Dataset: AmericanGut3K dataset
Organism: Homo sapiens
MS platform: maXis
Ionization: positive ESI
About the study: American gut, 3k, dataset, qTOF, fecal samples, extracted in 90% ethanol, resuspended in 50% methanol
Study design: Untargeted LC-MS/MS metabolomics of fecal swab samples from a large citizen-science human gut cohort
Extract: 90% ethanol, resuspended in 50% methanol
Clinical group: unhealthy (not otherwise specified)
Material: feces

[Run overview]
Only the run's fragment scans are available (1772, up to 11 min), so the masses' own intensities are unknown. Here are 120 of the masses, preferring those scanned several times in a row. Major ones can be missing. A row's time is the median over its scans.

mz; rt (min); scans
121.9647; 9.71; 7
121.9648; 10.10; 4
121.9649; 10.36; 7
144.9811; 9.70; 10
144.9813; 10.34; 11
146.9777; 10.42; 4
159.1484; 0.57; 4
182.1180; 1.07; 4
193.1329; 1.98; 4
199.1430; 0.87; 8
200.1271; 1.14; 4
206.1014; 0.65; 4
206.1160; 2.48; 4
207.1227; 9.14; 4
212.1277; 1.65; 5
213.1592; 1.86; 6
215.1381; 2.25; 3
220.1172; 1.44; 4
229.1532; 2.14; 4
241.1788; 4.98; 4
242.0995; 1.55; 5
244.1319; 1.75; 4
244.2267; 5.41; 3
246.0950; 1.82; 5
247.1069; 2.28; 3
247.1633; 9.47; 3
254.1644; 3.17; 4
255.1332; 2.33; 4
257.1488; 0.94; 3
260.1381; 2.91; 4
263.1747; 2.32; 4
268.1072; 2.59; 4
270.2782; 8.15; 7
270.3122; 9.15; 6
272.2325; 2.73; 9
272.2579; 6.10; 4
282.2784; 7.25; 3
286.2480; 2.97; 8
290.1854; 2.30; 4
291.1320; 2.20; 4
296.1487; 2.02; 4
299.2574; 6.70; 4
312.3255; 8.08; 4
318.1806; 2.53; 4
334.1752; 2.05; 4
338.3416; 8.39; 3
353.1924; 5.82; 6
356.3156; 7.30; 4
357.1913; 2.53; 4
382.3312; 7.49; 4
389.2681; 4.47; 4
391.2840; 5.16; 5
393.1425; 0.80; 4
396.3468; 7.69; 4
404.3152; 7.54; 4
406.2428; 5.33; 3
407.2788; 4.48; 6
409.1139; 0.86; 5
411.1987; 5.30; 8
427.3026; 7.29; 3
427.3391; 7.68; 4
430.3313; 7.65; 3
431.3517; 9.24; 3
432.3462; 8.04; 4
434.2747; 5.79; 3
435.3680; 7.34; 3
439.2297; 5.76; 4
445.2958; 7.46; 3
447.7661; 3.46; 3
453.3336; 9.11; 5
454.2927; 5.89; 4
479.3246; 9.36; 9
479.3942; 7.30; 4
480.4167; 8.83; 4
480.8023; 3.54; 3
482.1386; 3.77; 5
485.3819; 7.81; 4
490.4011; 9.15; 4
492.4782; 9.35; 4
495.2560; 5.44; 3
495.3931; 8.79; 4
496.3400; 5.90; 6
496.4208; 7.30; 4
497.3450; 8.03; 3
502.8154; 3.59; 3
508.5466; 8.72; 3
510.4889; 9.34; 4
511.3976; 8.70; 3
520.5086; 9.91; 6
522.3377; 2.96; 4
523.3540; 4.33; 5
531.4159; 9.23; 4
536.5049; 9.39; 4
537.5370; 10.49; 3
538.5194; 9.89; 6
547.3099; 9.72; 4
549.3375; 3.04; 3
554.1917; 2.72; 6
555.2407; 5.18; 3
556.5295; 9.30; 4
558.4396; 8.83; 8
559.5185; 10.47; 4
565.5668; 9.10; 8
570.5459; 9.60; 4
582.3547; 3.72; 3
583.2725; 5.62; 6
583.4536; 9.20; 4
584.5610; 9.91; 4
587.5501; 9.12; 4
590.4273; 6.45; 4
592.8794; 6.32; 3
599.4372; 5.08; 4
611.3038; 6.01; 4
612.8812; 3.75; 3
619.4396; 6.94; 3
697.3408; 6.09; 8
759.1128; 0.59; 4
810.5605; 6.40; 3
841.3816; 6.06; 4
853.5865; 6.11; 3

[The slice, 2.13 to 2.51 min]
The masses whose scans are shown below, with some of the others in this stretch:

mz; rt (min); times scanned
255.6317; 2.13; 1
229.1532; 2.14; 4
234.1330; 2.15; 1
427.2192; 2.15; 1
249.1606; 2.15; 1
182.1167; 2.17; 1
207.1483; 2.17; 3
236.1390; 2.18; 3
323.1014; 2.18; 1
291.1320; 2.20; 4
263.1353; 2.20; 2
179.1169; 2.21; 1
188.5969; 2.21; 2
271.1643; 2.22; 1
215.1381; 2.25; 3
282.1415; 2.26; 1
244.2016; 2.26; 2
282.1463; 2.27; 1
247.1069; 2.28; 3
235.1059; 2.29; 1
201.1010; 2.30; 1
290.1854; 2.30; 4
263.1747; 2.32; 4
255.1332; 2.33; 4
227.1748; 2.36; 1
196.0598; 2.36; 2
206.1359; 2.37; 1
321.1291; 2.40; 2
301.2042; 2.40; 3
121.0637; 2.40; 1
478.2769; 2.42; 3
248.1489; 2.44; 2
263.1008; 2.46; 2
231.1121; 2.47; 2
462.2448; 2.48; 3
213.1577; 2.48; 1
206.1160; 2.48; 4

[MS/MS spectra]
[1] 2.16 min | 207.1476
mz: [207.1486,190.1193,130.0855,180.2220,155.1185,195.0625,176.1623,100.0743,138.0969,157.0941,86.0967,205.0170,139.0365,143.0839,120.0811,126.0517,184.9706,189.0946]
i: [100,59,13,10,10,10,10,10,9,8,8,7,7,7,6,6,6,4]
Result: Ion formula C12H19N2O+; adduct and structure open. A better scan would help confirm this.

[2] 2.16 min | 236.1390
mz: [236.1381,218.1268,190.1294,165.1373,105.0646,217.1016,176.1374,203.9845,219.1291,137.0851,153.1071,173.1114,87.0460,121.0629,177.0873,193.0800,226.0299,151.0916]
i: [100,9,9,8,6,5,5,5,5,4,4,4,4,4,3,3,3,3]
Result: C12H18N3O2+; most likely C12H17N3O2 as [M+H]+. No structure assigned.

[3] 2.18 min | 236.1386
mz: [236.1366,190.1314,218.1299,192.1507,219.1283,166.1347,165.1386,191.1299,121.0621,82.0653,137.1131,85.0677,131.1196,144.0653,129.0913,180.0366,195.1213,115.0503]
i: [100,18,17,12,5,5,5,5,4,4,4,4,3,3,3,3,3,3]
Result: Best ion formula, uncertain: C12H18N3O2+.

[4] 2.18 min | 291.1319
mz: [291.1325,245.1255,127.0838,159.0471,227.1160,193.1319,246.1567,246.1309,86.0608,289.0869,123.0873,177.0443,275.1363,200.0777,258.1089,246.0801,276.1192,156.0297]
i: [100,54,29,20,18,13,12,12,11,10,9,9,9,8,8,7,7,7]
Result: Best ion formula, uncertain: C15H19N2O4+. A better scan would help confirm this.

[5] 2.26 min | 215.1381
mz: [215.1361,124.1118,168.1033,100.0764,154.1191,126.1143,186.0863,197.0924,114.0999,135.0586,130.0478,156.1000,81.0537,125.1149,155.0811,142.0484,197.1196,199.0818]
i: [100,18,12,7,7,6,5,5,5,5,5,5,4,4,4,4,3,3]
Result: Best ion formula, uncertain: C10H19N2O3+. A better scan would help confirm this.

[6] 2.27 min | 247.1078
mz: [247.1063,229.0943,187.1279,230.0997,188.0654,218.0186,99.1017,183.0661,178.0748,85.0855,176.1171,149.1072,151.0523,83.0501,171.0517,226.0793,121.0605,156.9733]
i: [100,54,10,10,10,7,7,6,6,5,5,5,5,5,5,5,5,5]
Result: C13H15N2O3+; most likely C13H14N2O3 as [M+H]+. No structure assigned.
Assigned peaks: 247.1063 C13H15N2O3+ precursor; 229.0943 C13H13N2O2+ (H2O lost); 183.0661 C12H9NO+•; 151.0523 C12H7+; 149.1072 C9H13N2+ (C4H2O3 lost); 121.0605 C3H9N2O3+ (C10H6 lost)

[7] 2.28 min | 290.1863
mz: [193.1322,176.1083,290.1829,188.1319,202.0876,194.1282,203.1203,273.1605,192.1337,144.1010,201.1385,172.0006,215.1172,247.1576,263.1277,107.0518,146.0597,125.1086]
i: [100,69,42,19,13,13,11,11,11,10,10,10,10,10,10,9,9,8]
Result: C16H24N3O2+; most likely C16H23N3O2 as [M+H]+. No structure assigned.

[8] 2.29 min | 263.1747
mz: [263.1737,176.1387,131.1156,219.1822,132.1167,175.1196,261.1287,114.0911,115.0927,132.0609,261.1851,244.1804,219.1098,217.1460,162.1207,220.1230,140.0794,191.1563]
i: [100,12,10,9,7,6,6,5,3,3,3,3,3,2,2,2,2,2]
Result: Ion formula C15H23N2O2+; adduct and structure open. A better scan would help confirm this.

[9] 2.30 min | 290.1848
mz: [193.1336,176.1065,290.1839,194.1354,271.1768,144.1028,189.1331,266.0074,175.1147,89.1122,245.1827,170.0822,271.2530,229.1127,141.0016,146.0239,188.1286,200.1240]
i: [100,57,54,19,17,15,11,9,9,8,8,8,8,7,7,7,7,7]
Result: Best ion formula, uncertain: C16H24N3O2+. A better scan would help confirm this.

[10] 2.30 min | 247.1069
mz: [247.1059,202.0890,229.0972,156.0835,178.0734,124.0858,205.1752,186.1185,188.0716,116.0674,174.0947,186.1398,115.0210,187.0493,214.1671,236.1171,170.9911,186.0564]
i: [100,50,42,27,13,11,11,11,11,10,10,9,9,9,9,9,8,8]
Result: Best ion formula, uncertain: C13H15N2O3+.

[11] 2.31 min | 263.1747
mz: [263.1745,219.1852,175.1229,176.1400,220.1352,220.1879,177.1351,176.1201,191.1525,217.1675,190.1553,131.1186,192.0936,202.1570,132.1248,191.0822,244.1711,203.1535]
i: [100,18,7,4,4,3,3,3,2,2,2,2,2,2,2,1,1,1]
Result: C15H23N2O2+; most likely C15H22N2O2 as [M+H]+. No structure assigned.

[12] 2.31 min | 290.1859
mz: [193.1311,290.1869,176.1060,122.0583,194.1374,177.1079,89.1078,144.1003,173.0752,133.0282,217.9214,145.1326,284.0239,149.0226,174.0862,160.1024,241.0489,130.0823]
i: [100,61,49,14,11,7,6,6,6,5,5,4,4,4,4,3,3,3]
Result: Formula candidates: C16H24N3O2+, score 0.38. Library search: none.

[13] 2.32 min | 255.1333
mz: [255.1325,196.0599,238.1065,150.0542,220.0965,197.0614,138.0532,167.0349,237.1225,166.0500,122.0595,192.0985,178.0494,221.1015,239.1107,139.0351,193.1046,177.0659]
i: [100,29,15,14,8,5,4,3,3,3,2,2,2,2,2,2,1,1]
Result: C12H19N2O4+; most likely C12H18N2O4 as [M+H]+. No structure assigned.
Assigned peaks: 255.1325 C12H19N2O4+ precursor; 238.1065 C12H16NO4+ (NH3 lost); 237.1225 C12H17N2O3+ (H2O lost); 220.0965 C12H14NO3+ (H2O + NH3 lost); 196.0599 C9H10NO4+ (C3H9N lost); 178.0494 C9H8NO3+; 150.0542 C8H8NO2+ (C4H11NO2 lost); 138.0532 C7H8NO2+ (C5H11NO2 lost); 122.0595 C7H8NO+ (C5H11NO3 lost)

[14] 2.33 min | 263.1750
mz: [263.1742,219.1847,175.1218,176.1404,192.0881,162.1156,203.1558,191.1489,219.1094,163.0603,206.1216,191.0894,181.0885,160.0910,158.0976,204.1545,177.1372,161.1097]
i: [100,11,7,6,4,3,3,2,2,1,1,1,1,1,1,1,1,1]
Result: C15H23N2O2+; most likely C15H22N2O2 as [M+H]+. No structure assigned.

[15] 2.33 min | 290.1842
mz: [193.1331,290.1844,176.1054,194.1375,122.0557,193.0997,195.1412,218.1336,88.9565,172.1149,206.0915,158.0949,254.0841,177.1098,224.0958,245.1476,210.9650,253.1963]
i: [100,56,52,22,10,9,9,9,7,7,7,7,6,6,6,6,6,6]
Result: C16H24N3O2+; most likely C16H23N3O2 as [M+H]+. No structure assigned. A better scan would help confirm this.
Assigned peaks: 290.1844 C16H24N3O2+ precursor; 206.0915 C10H12N3O2+ (C6H12 lost); 193.1331 C11H17N2O+ (C5H7NO lost); 193.0997 C15H13+; 176.1054 C11H14NO+ (C5H10N2O lost); 158.0949 C11H12N+ (C5H12N2O2 lost)

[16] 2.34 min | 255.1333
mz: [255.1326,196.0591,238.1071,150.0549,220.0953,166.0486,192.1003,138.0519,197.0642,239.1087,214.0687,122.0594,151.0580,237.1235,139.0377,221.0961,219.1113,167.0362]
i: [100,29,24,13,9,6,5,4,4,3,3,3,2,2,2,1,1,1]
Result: Best ion formula, uncertain: C12H19N2O4+. A better scan would help confirm this.
Assigned peaks: 255.1326 C12H19N2O4+ precursor; 220.0953 C12H14NO3+ (H2O + NH3 lost); 219.1113 C12H15N2O2+ (2 H2O lost); 196.0591 C9H10NO4+ (C3H9N lost); 192.1003 C11H14NO2+ (CH5NO2 lost); 166.0486 C8H8NO3+ (C4H11NO lost); 150.0549 C8H8NO2+ (C4H11NO2 lost); 139.0377 C7H7O3+ (C5H12N2O lost); 122.0594 C7H8NO+ (C5H11NO3 lost)

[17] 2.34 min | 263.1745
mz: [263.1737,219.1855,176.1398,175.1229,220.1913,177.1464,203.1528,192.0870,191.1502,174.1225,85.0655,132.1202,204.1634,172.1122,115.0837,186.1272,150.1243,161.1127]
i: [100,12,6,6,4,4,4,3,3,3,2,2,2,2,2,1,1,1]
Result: Ion formula C15H23N2O2+; adduct and structure open. A better scan would help confirm this.

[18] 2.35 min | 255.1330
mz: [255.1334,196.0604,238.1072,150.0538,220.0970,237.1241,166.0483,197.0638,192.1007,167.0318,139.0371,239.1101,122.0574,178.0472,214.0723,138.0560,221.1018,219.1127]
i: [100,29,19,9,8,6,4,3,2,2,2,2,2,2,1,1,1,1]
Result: Best ion formula, uncertain: C12H19N2O4+. A better scan would help confirm this.

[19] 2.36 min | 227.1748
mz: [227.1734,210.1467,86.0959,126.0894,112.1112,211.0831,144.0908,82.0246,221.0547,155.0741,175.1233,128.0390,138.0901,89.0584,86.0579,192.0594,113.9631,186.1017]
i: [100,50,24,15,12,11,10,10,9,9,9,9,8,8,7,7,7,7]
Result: Ion formula C12H23N2O2+; adduct and structure open.

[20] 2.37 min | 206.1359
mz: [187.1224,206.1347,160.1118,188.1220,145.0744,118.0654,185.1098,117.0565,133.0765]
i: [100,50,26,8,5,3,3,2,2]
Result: No confident formula. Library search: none.

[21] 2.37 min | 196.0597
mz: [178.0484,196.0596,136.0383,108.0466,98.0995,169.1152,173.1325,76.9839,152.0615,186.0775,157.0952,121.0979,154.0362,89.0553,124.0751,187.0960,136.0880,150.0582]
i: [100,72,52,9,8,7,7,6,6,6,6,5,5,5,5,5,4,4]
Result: Likely N-Acetyl Mesalazine, CC(=O)Nc1ccc(O)c(C(=O)O)c1 (C9H9NO4, [M+H]+). Class: Benzene and substituted derivatives. A better scan would help confirm this.
Ranked candidates for C9H9NO4 [M+H]+: N-Acetyl Mesalazine, CC(=O)Nc1ccc(O)c(C(=O)O)c1 (75%); not listed (25%)
Assigned peaks: 196.0596 C9H10NO4+ precursor; 178.0484 C9H8NO3+ (H2O lost); 136.0383 C7H6NO2+ (C2H4O2 lost); 124.0751 C7H10NO+ (C2O3 lost)

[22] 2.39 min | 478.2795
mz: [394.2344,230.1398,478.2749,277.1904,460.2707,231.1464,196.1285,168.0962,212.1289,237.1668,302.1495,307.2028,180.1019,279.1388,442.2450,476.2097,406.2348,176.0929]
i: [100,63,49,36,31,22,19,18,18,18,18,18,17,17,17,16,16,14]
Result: No confident formula. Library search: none.

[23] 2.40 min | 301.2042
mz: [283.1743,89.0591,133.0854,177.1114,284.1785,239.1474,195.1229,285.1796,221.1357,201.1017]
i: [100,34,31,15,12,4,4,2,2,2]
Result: Small ions: 89.0591 C4H9O2+. Often a marker: 89.0591 (polyethylene glycol unit); isomers are possible. No confident formula. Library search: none.

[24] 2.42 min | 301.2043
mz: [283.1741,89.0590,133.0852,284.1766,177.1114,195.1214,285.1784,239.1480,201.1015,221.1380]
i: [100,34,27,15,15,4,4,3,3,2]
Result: Small ions: 89.0590 C4H9O2+. Often a marker: 89.0590 (polyethylene glycol unit); isomers are possible. No confident formula. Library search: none.

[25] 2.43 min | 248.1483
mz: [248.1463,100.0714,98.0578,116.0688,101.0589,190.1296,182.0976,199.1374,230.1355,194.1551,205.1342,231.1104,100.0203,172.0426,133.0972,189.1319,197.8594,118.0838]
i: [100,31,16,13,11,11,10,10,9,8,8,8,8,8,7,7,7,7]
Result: Best ion formula, uncertain: C11H22NO5+. A better scan would help confirm this.

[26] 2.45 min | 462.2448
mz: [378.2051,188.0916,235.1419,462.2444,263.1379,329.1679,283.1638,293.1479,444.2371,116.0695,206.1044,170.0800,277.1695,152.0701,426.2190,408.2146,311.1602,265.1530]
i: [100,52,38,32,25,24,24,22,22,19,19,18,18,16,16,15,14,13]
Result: Best ion formula, uncertain: C20H36N3O9+. A better scan would help confirm this.

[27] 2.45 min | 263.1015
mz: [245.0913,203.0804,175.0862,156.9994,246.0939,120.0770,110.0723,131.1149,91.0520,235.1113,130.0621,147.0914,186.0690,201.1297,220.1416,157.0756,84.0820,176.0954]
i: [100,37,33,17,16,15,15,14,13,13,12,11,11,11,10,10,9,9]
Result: Best ion formula, uncertain: C13H15N2O4+.
Assigned peaks: 245.0913 C13H13N2O3+ (H2O lost); 203.0804 C11H11N2O2+ (C2H4O2 lost); 175.0862 C10H11N2O+ (C3H4O3 lost); 157.0756 C10H9N2+ (C3H6O4 lost); 147.0914 C9H11N2+ (C4H4O4 lost)

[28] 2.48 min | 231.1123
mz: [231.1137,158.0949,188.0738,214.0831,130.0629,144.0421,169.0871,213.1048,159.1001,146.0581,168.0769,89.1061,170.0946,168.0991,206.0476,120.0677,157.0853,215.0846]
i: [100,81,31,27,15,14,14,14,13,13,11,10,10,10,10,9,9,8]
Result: Small ions: 170.0946 C12H12N+, 158.0949 C11H12N+, 89.1061 C4H13N2+. No confident formula. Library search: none.

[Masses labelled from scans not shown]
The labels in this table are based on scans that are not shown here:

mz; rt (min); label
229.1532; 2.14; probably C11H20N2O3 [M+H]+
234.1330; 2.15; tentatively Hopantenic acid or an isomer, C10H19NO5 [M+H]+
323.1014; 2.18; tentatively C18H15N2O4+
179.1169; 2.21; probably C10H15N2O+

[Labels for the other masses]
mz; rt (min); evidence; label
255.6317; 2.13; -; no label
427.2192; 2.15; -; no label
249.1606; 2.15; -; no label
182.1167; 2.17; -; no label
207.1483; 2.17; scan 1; probably C12H19N2O+
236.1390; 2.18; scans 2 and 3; probably C12H17N3O2 [M+H]+
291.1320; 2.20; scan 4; tentatively C15H19N2O4+
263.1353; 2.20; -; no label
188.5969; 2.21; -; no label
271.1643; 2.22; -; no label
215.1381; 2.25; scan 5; tentatively C10H19N2O3+
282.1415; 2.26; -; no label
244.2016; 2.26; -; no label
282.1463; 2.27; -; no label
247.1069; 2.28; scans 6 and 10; probably C13H14N2O3 [M+H]+
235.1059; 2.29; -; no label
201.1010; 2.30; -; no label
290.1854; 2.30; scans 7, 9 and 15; probably C16H23N3O2 [M+H]+
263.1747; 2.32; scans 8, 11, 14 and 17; probably C15H22N2O2 [M+H]+
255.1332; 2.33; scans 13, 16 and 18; probably C12H18N2O4 [M+H]+
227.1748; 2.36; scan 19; probably C12H23N2O2+
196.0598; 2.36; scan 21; likely N-Acetyl Mesalazine, C9H9NO4 [M+H]+
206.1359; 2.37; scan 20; no label
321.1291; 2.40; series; likely a PEG-type polymer or detergent, one of a series 44.026 Da apart in neutral mass
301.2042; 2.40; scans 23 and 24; no label
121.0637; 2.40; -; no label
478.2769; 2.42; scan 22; no label
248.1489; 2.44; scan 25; tentatively C11H22NO5+
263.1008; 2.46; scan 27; tentatively C13H15N2O4+
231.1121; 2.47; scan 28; no label
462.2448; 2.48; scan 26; tentatively C20H36N3O9+
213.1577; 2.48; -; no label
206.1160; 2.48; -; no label